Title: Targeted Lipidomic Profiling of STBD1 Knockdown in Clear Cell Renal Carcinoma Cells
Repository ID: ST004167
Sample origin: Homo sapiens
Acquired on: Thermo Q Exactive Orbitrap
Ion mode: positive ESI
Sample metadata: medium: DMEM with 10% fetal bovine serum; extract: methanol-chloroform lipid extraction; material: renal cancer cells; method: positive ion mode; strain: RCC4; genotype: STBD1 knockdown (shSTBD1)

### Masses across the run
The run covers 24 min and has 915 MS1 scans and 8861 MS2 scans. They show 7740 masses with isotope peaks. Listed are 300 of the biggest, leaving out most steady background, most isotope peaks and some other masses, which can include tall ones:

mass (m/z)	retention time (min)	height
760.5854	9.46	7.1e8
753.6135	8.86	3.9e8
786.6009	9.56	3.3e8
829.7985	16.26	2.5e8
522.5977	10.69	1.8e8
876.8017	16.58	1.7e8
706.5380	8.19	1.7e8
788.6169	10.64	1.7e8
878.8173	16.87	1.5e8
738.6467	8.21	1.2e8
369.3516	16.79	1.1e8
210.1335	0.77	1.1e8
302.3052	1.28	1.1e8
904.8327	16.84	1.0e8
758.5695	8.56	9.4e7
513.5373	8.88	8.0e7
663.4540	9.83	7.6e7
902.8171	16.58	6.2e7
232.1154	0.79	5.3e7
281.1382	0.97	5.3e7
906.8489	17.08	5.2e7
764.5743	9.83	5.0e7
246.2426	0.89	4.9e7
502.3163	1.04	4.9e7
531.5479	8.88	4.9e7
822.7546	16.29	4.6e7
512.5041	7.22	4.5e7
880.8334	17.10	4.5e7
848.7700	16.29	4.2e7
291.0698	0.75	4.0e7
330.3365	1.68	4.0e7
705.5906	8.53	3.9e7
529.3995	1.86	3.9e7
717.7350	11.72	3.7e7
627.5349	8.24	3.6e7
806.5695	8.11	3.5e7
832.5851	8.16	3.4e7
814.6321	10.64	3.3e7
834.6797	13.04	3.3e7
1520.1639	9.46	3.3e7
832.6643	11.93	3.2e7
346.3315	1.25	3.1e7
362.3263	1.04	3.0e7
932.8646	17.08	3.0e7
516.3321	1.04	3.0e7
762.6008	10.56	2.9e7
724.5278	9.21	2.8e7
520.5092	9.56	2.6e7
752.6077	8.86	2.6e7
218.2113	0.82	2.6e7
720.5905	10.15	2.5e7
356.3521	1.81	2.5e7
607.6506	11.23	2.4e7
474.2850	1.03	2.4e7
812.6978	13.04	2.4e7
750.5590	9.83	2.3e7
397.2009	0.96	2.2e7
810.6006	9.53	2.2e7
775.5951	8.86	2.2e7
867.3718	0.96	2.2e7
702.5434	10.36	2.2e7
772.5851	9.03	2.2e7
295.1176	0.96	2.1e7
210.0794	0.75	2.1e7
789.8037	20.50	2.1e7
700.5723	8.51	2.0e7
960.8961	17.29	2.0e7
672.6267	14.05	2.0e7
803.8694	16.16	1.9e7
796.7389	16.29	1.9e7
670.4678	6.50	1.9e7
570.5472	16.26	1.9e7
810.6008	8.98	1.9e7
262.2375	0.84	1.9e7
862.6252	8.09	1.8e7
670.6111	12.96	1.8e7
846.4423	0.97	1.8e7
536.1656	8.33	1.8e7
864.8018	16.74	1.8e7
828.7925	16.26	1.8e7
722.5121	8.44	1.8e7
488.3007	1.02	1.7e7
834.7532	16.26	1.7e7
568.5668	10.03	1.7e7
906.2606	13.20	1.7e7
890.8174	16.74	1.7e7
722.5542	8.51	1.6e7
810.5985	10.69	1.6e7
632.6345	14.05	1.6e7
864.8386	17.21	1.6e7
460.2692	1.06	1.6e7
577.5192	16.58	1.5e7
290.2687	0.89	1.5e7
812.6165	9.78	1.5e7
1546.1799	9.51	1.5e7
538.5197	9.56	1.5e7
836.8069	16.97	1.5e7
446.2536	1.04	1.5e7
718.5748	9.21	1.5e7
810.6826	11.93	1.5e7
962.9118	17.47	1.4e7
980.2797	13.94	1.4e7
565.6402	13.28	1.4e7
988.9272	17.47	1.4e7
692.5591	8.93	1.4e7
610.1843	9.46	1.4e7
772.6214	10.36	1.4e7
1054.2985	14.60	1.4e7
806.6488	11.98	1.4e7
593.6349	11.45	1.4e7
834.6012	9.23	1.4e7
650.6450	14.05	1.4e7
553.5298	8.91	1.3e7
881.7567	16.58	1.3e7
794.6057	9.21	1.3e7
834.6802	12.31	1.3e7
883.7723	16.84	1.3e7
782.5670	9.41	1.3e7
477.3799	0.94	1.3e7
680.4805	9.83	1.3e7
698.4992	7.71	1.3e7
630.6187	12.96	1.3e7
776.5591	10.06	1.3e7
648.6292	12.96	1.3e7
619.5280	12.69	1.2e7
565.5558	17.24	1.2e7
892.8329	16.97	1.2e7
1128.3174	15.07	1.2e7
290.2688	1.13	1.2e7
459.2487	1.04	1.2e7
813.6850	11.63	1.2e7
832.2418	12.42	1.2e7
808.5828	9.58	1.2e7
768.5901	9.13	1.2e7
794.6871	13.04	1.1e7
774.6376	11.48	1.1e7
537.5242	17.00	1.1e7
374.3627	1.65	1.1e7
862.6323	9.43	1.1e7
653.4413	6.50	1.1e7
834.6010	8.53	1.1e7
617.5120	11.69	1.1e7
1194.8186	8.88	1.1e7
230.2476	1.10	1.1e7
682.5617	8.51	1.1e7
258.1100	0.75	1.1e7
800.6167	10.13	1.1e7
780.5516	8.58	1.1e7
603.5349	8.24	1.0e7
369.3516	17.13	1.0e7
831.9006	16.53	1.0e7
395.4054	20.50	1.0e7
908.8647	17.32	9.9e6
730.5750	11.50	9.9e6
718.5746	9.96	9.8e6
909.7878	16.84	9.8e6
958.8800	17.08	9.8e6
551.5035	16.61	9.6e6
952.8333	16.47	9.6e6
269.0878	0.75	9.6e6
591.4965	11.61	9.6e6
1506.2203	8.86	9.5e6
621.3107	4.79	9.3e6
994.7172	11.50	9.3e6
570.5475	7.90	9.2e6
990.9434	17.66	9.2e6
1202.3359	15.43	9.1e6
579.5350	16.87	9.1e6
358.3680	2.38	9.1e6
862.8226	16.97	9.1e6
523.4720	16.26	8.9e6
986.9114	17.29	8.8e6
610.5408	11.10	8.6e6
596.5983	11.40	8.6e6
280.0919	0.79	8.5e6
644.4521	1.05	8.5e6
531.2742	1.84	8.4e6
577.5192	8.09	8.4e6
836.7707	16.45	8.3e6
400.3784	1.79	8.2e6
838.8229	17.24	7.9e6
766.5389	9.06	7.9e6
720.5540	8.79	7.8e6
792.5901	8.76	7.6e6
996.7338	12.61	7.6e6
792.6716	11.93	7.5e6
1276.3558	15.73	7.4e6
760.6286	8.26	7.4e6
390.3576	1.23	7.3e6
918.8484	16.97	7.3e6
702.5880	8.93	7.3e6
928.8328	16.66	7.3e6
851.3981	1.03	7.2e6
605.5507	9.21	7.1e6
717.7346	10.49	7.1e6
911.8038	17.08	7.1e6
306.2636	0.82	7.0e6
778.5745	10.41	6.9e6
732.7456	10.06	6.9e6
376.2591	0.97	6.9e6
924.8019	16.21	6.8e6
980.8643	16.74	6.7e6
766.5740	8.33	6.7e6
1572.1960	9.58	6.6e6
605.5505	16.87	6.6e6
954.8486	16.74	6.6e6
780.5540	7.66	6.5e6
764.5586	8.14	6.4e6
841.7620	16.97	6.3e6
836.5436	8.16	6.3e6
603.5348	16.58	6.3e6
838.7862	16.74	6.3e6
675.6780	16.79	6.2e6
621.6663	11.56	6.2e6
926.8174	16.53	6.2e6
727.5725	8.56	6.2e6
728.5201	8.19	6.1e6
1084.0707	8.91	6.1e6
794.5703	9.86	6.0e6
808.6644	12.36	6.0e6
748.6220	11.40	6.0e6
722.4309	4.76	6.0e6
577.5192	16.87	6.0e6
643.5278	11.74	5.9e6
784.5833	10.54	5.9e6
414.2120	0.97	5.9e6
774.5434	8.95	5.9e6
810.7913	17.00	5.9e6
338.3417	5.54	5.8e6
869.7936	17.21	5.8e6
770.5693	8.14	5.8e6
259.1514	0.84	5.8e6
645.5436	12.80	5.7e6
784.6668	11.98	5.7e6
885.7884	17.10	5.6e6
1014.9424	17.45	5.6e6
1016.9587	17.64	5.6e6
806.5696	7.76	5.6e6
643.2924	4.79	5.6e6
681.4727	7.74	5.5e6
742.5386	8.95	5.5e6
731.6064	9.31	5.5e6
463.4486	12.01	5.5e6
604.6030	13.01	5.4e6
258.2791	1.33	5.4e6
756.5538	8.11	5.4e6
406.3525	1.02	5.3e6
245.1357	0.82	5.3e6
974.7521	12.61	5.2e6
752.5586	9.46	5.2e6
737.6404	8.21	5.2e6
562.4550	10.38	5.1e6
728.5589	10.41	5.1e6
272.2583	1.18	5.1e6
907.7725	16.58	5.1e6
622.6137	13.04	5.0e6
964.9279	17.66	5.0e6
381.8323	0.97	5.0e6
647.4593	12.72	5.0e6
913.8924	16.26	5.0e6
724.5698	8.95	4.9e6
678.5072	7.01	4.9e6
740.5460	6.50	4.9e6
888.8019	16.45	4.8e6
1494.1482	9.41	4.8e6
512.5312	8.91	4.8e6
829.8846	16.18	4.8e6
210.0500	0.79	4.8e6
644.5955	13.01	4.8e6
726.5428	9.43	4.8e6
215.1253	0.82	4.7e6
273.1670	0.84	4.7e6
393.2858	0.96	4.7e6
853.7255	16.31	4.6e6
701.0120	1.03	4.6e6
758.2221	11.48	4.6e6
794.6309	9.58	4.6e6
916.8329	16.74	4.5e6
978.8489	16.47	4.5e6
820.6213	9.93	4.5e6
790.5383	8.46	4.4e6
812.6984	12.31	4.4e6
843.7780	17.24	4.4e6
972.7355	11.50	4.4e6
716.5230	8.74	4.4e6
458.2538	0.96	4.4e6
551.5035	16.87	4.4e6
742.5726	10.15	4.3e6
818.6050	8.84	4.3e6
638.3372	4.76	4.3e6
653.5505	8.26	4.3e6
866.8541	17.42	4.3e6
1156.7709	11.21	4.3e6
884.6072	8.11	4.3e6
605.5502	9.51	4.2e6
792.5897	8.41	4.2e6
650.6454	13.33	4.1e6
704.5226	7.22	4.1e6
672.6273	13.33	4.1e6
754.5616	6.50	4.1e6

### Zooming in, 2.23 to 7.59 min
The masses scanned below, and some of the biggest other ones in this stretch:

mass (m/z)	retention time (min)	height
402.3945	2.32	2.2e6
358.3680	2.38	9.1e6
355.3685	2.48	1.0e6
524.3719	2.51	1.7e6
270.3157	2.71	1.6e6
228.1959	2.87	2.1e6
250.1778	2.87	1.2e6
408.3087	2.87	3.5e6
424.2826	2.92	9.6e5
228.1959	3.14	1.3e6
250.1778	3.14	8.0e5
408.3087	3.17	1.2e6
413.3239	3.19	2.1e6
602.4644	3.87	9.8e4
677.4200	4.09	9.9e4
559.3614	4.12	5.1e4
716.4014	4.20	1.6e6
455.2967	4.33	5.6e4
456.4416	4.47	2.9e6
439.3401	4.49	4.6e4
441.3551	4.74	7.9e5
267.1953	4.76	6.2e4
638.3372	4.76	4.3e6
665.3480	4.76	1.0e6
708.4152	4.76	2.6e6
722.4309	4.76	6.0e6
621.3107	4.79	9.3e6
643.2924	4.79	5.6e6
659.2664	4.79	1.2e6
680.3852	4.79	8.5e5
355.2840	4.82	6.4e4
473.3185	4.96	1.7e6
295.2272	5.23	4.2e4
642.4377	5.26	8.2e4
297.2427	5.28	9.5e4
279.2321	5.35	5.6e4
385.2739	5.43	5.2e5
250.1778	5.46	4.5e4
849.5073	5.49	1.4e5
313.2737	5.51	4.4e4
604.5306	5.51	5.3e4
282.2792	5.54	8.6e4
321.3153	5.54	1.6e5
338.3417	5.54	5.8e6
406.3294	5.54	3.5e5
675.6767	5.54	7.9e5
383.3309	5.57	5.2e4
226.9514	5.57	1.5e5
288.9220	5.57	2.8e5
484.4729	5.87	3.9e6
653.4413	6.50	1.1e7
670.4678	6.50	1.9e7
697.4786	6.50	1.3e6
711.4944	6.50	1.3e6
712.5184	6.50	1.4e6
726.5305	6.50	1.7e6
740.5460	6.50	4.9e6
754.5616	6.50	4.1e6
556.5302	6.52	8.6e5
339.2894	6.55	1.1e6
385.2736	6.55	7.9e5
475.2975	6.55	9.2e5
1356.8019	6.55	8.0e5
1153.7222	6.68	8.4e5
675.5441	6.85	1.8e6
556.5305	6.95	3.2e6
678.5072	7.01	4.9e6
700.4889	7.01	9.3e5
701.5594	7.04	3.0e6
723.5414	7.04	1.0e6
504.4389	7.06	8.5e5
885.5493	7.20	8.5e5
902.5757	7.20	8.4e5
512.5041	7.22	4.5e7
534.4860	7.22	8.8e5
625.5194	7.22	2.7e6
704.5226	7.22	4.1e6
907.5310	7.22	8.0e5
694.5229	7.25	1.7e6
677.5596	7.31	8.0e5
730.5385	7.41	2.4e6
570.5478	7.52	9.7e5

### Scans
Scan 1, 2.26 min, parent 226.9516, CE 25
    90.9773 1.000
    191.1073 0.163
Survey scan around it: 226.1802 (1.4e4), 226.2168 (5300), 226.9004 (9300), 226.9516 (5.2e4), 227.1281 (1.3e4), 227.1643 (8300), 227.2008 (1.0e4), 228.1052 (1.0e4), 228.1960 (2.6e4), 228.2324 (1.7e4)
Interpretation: Reads as salt cluster ion. The spectrum may be mixed.

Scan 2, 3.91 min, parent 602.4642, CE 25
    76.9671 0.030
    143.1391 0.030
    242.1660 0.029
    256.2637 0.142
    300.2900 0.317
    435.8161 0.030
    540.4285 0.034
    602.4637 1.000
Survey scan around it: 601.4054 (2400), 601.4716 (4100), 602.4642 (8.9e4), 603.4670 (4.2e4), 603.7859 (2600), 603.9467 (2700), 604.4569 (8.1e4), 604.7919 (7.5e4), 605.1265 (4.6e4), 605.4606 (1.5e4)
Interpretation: Unknown.

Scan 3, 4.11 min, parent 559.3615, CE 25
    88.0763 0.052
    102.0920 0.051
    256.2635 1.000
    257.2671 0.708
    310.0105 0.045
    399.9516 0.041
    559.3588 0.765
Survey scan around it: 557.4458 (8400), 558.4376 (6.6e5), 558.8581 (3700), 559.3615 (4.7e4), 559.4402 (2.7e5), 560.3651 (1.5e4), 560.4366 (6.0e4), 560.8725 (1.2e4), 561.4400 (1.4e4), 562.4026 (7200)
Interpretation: Small ions: 102.0920 C5H12NO+, 88.0763 C4H10NO+. The spectrum may be mixed.

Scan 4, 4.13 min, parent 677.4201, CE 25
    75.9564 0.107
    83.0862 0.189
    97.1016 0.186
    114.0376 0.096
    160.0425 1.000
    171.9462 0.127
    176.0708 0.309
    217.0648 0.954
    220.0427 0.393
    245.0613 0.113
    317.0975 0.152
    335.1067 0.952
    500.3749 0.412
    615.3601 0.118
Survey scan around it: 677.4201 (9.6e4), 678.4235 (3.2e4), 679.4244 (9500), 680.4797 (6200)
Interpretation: Small ions: 97.1016 C7H13+, 83.0862 C6H11+.

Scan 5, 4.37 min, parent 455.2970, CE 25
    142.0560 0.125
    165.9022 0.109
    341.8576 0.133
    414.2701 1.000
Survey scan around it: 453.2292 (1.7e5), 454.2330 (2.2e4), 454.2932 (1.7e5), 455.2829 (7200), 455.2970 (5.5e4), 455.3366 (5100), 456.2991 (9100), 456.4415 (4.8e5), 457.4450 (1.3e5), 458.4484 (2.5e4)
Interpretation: Ion formula probably C21H45NO7P+. What was isolated is the M+1 isotope of that ion.

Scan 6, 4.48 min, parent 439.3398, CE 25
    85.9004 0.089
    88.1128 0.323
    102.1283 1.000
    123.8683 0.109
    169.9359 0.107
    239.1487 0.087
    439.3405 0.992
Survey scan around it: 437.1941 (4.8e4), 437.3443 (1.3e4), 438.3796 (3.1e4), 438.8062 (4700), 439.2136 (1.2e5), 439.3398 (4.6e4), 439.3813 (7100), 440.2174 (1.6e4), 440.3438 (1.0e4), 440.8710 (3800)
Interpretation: Small ions: 102.1283 C6H16N+, 88.1128 C5H14N+. The spectrum may be mixed.

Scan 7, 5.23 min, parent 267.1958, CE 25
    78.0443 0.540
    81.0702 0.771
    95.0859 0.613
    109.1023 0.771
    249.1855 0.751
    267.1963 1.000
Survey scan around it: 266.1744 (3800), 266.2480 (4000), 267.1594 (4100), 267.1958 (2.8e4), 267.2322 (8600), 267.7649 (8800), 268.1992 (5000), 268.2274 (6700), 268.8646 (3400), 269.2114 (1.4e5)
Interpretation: The ion is C16H27O3+.
Peak assignments:
267.1963: C16H27O3+ (precursor)
249.1855: C16H25O2+ (loss of H2O)
109.1023: C8H13+ (loss of C8H14O3)
95.0859: C7H11+ (loss of C9H16O3)
81.0702: C6H9+ (loss of C10H18O3)
Ranked candidates for C16H26O3 [M+H]+:
0.22 COC(=O)C1=CCC(C(C)(O)CCC=C(C)C)CC1
0.07 CC(CO)C1CCC(C)C2CCC3(C)C=CC12OO3
0.05 CC12OC3(CCCCC3)C(C)(OC13CCCCC3)O2
0.66 not listed

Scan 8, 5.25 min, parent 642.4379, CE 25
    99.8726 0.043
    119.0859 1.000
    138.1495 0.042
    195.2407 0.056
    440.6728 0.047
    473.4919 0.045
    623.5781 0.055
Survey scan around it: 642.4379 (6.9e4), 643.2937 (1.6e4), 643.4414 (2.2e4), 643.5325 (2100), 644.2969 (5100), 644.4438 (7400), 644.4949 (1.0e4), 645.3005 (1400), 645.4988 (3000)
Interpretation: Small ions: 119.0859 C9H11+. Ranked ion formulas (unconfirmed): C38H60NO7+, score 0.15.

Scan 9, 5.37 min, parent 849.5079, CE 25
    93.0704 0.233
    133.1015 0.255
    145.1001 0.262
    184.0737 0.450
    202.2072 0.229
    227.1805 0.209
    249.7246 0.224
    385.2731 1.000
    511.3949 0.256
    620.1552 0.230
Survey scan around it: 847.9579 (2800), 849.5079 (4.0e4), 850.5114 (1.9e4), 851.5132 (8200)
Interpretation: Small ions: 133.1015 C10H13+, 93.0704 C7H9+.

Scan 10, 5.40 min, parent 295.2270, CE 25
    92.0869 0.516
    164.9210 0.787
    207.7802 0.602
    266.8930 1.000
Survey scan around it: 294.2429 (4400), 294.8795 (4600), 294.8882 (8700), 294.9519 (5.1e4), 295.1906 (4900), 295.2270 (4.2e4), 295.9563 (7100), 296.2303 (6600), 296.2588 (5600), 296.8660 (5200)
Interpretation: Ion formula probably C18H31O3+. A better scan would help confirm this. Much of the strong signal is not assigned to this ion. The spectrum may be mixed.

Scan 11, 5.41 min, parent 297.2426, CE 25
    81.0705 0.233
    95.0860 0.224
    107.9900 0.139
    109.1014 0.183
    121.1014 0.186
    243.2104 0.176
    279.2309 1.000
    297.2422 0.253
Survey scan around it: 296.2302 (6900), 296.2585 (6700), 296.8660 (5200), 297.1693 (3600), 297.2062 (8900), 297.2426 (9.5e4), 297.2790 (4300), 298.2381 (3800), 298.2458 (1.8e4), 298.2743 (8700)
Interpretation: The ion is C18H33O3+.

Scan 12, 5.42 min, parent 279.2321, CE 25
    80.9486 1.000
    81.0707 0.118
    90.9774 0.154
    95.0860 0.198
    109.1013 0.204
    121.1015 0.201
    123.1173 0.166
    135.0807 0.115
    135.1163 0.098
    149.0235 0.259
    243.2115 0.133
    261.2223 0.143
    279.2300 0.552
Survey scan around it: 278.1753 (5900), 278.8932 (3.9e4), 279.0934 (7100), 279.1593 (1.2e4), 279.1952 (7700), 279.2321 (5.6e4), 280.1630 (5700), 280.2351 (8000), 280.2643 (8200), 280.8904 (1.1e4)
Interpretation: Small ions: 135.0807 C9H11O+, 123.1173 C9H15+, 121.1015 C9H13+, 109.1013 C8H13+, 95.0860 C7H11+, 81.0707 C6H9+. The spectrum may be mixed.

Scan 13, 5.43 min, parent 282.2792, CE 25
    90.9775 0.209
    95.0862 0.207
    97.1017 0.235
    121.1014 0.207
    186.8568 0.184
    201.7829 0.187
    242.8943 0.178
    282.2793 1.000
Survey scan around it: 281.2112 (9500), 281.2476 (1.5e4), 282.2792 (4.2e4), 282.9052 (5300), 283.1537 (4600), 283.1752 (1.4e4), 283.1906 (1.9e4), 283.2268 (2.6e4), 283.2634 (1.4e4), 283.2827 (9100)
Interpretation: The ion is C18H36NO+.

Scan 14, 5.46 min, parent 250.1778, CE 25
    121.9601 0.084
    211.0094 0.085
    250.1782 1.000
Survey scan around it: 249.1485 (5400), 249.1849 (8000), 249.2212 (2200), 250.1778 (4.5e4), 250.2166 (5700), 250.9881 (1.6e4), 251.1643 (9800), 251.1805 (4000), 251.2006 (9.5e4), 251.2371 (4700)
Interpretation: The ion is C13H25NNaO2+. Another ion of the same compound would help confirm this.

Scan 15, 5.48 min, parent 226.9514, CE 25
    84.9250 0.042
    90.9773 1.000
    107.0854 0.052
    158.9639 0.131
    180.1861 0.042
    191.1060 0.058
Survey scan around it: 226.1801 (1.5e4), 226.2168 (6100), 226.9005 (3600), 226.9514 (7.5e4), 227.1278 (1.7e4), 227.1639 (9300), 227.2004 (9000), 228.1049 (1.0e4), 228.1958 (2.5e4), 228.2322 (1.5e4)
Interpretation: Reads as salt cluster ion.

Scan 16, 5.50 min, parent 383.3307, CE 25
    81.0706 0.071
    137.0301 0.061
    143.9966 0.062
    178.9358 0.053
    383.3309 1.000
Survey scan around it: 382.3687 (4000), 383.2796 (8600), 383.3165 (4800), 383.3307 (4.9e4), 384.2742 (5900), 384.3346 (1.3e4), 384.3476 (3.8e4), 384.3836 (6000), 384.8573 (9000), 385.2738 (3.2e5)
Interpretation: Ion formula probably C27H43O+.

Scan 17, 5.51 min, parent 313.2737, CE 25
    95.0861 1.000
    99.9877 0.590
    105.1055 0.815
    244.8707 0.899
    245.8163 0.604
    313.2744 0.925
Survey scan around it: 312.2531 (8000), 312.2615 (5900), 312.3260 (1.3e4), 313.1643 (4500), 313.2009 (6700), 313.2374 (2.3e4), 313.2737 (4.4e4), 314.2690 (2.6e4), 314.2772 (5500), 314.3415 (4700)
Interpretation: Ion formula probably C19H37O3+. Much of the strong signal is not assigned to this ion.

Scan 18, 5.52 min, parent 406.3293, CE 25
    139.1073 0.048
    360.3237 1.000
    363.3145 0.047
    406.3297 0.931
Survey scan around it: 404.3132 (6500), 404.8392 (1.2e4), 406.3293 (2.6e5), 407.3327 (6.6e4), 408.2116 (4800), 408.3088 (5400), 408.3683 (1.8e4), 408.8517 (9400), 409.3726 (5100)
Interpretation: Ion formula probably C23H45NNaO3+. A better scan would help confirm this.

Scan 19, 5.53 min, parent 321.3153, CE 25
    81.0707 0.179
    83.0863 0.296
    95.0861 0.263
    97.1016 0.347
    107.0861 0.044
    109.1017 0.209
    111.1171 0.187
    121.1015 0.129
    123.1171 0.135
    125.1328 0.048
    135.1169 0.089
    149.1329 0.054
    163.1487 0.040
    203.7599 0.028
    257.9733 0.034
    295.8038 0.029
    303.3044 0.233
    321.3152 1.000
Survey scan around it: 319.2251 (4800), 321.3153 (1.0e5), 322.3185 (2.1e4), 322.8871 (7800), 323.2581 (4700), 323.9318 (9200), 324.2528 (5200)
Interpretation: The ion is C22H41O+. Likely class: Fatty Acyls. Possibly formed in the source.
Peak assignments:
321.3152: C22H41O+ (precursor)
163.1487: C12H19+ (loss of C10H22O)
149.1329: C11H17+ (loss of C11H24O)
135.1169: C10H15+ (loss of C12H26O)
125.1328: C9H17+ (loss of C13H24O)
123.1171: C9H15+ (loss of C13H26O)
121.1015: C9H13+
111.1171: C8H15+
109.1017: C8H13+
107.0861: C8H11+
97.1016: C7H13+
95.0861: C7H11+
83.0863: C6H11+
81.0707: C6H9+

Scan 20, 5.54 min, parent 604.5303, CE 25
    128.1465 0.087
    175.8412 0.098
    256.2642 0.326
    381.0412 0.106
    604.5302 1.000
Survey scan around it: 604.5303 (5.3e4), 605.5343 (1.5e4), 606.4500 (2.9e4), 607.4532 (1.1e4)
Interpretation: Ion formula probably C38H70NO4+.
Peak assignments:
604.5302: C38H70NO4+ (precursor)
256.2642: C16H34NO+

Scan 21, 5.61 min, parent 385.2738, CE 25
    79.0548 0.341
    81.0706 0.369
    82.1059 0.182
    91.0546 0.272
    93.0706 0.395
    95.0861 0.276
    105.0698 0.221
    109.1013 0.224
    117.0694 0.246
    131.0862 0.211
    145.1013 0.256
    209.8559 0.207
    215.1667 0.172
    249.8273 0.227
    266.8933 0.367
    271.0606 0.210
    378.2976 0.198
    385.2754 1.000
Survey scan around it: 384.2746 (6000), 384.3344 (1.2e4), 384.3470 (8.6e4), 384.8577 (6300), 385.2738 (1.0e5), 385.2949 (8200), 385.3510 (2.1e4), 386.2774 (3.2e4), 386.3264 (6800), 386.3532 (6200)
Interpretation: The ion is C25H37O3+.
Peak assignments:
385.2754: C25H37O3+ (precursor)
145.1013: C11H13+
131.0862: C10H11+
109.1013: C8H13+
105.0698: C8H9+
95.0861: C7H11+
93.0706: C7H9+
91.0546: C7H7+
81.0706: C6H9+
79.0548: C6H7+

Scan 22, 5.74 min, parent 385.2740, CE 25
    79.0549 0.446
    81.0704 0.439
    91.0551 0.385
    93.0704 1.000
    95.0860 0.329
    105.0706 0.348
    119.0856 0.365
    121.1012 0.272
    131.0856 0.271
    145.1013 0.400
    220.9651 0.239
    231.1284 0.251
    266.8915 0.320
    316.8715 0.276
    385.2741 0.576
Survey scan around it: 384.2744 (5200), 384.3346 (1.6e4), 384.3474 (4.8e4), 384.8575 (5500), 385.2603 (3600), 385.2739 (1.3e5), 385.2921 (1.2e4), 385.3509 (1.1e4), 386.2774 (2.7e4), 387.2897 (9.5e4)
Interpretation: The ion is C25H37O3+. Possibly formed in the source.
Peak assignments:
385.2741: C25H37O3+ (precursor)
145.1013: C11H13+
131.0856: C10H11+
121.1012: C9H13+
119.0856: C9H11+
105.0706: C8H9+
95.0860: C7H11+
93.0704: C7H9+
91.0551: C7H7+
81.0704: C6H9+
79.0549: C6H7+

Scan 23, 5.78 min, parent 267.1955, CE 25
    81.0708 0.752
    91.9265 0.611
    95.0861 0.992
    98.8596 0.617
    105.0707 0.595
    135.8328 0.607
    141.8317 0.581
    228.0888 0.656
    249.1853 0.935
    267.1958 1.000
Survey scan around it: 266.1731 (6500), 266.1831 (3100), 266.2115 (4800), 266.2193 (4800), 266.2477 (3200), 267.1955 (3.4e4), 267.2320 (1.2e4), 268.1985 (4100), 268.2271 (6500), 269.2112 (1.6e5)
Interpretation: The ion is C16H27O3+.
Peak assignments:
267.1958: C16H27O3+ (precursor)
249.1853: C16H25O2+ (loss of H2O)
105.0707: C8H9+ (loss of C8H18O3)
95.0861: C7H11+ (loss of C9H16O3)
81.0708: C6H9+ (loss of C10H18O3)

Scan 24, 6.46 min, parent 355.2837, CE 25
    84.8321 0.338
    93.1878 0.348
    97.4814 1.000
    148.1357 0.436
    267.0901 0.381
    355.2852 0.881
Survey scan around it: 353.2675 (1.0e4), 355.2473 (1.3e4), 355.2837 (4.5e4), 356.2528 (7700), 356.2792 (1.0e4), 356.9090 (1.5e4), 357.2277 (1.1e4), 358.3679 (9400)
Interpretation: Ion formula probably C21H39O4+. A better scan would help confirm this. Much of the strong signal is not assigned to this ion.

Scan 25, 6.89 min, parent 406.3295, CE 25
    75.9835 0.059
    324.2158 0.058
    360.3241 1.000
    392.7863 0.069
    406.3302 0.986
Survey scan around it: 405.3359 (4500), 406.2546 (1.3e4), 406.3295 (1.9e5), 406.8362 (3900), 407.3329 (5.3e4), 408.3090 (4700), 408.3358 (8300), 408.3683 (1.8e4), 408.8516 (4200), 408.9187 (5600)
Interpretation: Ion formula probably C23H45NNaO3+.

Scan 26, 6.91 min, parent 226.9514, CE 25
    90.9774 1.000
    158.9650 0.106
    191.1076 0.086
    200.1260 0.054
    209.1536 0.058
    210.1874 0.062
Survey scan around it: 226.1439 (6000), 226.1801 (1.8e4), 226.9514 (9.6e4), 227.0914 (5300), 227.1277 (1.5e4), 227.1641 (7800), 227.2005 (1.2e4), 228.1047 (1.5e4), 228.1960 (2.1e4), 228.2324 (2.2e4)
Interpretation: Reads as salt cluster ion.

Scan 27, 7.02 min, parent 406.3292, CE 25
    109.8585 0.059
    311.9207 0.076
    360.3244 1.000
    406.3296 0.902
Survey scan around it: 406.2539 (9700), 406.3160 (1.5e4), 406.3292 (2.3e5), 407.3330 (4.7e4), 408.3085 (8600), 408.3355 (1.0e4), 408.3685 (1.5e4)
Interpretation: Ion formula probably C23H45NNaO3+.
Peak assignments:
406.3296: C23H45NNaO3+ (precursor)
360.3244: C22H43NNaO+ (loss of CH2O2)

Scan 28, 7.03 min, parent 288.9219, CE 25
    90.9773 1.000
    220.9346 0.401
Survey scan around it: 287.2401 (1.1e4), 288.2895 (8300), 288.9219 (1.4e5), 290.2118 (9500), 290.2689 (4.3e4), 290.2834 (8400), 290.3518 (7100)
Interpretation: Reads as inorganic or metal-containing ion.

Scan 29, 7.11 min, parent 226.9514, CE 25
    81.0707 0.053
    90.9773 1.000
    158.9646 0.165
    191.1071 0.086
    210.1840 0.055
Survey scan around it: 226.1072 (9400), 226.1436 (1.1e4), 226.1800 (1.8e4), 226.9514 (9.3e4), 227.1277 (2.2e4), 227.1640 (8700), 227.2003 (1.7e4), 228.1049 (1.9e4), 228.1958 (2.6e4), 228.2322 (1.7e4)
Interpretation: Reads as salt cluster ion.

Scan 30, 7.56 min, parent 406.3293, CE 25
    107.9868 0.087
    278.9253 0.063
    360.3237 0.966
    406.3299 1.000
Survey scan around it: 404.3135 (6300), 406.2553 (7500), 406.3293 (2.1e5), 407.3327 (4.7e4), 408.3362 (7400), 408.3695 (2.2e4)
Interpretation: Ion formula probably C23H45NNaO3+.

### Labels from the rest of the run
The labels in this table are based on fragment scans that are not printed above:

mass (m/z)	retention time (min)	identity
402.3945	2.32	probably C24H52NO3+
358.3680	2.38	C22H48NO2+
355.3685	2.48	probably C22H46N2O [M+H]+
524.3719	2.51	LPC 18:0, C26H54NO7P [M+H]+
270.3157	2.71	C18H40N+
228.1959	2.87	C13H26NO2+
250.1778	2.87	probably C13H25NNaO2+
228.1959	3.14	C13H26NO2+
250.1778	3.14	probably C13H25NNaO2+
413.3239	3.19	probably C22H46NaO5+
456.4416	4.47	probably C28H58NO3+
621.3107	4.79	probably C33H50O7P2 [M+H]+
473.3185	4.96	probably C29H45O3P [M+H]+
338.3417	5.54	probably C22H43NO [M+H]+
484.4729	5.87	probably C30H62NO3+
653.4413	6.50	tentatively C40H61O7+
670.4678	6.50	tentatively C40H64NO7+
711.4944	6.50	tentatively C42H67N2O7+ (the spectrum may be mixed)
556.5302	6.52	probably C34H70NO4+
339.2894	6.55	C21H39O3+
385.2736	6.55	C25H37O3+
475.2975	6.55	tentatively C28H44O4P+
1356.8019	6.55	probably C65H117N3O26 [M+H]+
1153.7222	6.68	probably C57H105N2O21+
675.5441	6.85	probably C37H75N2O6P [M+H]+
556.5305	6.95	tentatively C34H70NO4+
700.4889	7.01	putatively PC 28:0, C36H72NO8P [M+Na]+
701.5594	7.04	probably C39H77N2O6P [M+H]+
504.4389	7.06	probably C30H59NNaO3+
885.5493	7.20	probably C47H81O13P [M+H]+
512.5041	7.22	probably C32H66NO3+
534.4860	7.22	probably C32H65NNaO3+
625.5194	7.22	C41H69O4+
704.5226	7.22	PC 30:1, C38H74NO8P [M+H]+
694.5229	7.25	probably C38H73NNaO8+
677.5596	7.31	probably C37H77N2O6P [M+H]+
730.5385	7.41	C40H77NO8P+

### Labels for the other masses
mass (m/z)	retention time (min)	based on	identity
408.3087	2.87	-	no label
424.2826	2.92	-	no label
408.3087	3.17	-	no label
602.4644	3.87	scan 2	no label
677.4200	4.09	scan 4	no label
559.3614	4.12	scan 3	no label
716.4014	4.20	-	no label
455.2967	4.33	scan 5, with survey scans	probably an isotope peak of 454.2931
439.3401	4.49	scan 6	no label
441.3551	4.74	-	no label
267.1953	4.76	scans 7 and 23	C16H27O3+
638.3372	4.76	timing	probably [M+NH4]+ of the molecule that gives 621.3107 (C33H50O7P2)
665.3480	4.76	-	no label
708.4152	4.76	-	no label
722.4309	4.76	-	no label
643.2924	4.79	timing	probably [M+Na]+ of the molecule that gives 621.3107 (C33H50O7P2)
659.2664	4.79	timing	probably [M+K]+ of the molecule that gives 621.3107 (C33H50O7P2)
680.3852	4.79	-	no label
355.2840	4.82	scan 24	tentatively C21H39O4+ (the spectrum may be mixed)
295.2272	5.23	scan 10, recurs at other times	tentatively C18H31O3+ (the spectrum may be mixed) (perhaps background, or a peak's tail)
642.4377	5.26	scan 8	no label
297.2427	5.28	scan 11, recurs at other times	probably C18H33O3+ (perhaps background, or a peak's tail)
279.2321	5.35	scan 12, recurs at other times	no label (perhaps background, or a peak's tail)
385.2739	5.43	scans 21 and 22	C25H37O3+
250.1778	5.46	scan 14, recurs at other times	probably C13H25NNaO2+ (perhaps background, or a peak's tail)
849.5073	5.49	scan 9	no label
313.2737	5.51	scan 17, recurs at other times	tentatively C19H37O3+ (the spectrum may be mixed) (perhaps background, or a peak's tail)
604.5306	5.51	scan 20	tentatively C38H70NO4+
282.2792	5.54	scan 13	probably C18H36NO+
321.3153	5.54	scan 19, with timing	probably [M+H-NH3]+ of the molecule that gives 338.3417 (C22H43NO)
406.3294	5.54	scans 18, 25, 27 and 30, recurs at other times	tentatively C23H45NNaO3+ (perhaps background, or a peak's tail)
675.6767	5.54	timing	probably [2M+H]+ of the molecule that gives 338.3417 (C22H43NO)
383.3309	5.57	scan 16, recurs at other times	tentatively C27H43O+ (perhaps background, or a peak's tail)
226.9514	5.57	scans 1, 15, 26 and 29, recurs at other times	probably a salt cluster ion (perhaps background, or a peak's tail)
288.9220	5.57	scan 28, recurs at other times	probably an inorganic or metal-containing ion (perhaps background, or a peak's tail)
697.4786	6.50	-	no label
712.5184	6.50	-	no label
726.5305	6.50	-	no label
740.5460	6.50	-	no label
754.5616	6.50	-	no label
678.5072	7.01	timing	probably [M+H]+ of the molecule that gives 700.4889 (putatively PC 28:0)
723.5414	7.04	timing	probably [M+Na]+ of the molecule that gives 701.5594 (C39H77N2O6P)
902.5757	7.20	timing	probably [M+NH4]+ of the molecule that gives 885.5493 (C47H81O13P)
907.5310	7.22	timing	probably [M+Na]+ of the molecule that gives 885.5493 (C47H81O13P)
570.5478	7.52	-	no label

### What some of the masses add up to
- At 4.79 min, 4 masses probably come from one molecule, C33H50O7P2: 621.3107 [M+H]+, 643.2924 [M+Na]+, 638.3372 [M+NH4]+ and 659.2664 [M+K]+.
- At 5.54 min, 3 masses probably come from one molecule, C22H43NO: 338.3417 [M+H]+, 675.6767 [2M+H]+ and 321.3153 [M+H-NH3]+.
- At 7.01 min, 2 masses probably come from one molecule, putatively PC 28:0 (C36H72NO8P): 700.4889 [M+Na]+ and 678.5072 [M+H]+.
- At 7.04 min, 2 masses probably come from one molecule, C39H77N2O6P: 701.5594 [M+H]+ and 723.5414 [M+Na]+.
- At 7.20 min, 3 masses probably come from one molecule, C47H81O13P: 885.5493 [M+H]+, 907.5310 [M+Na]+ and 902.5757 [M+NH4]+.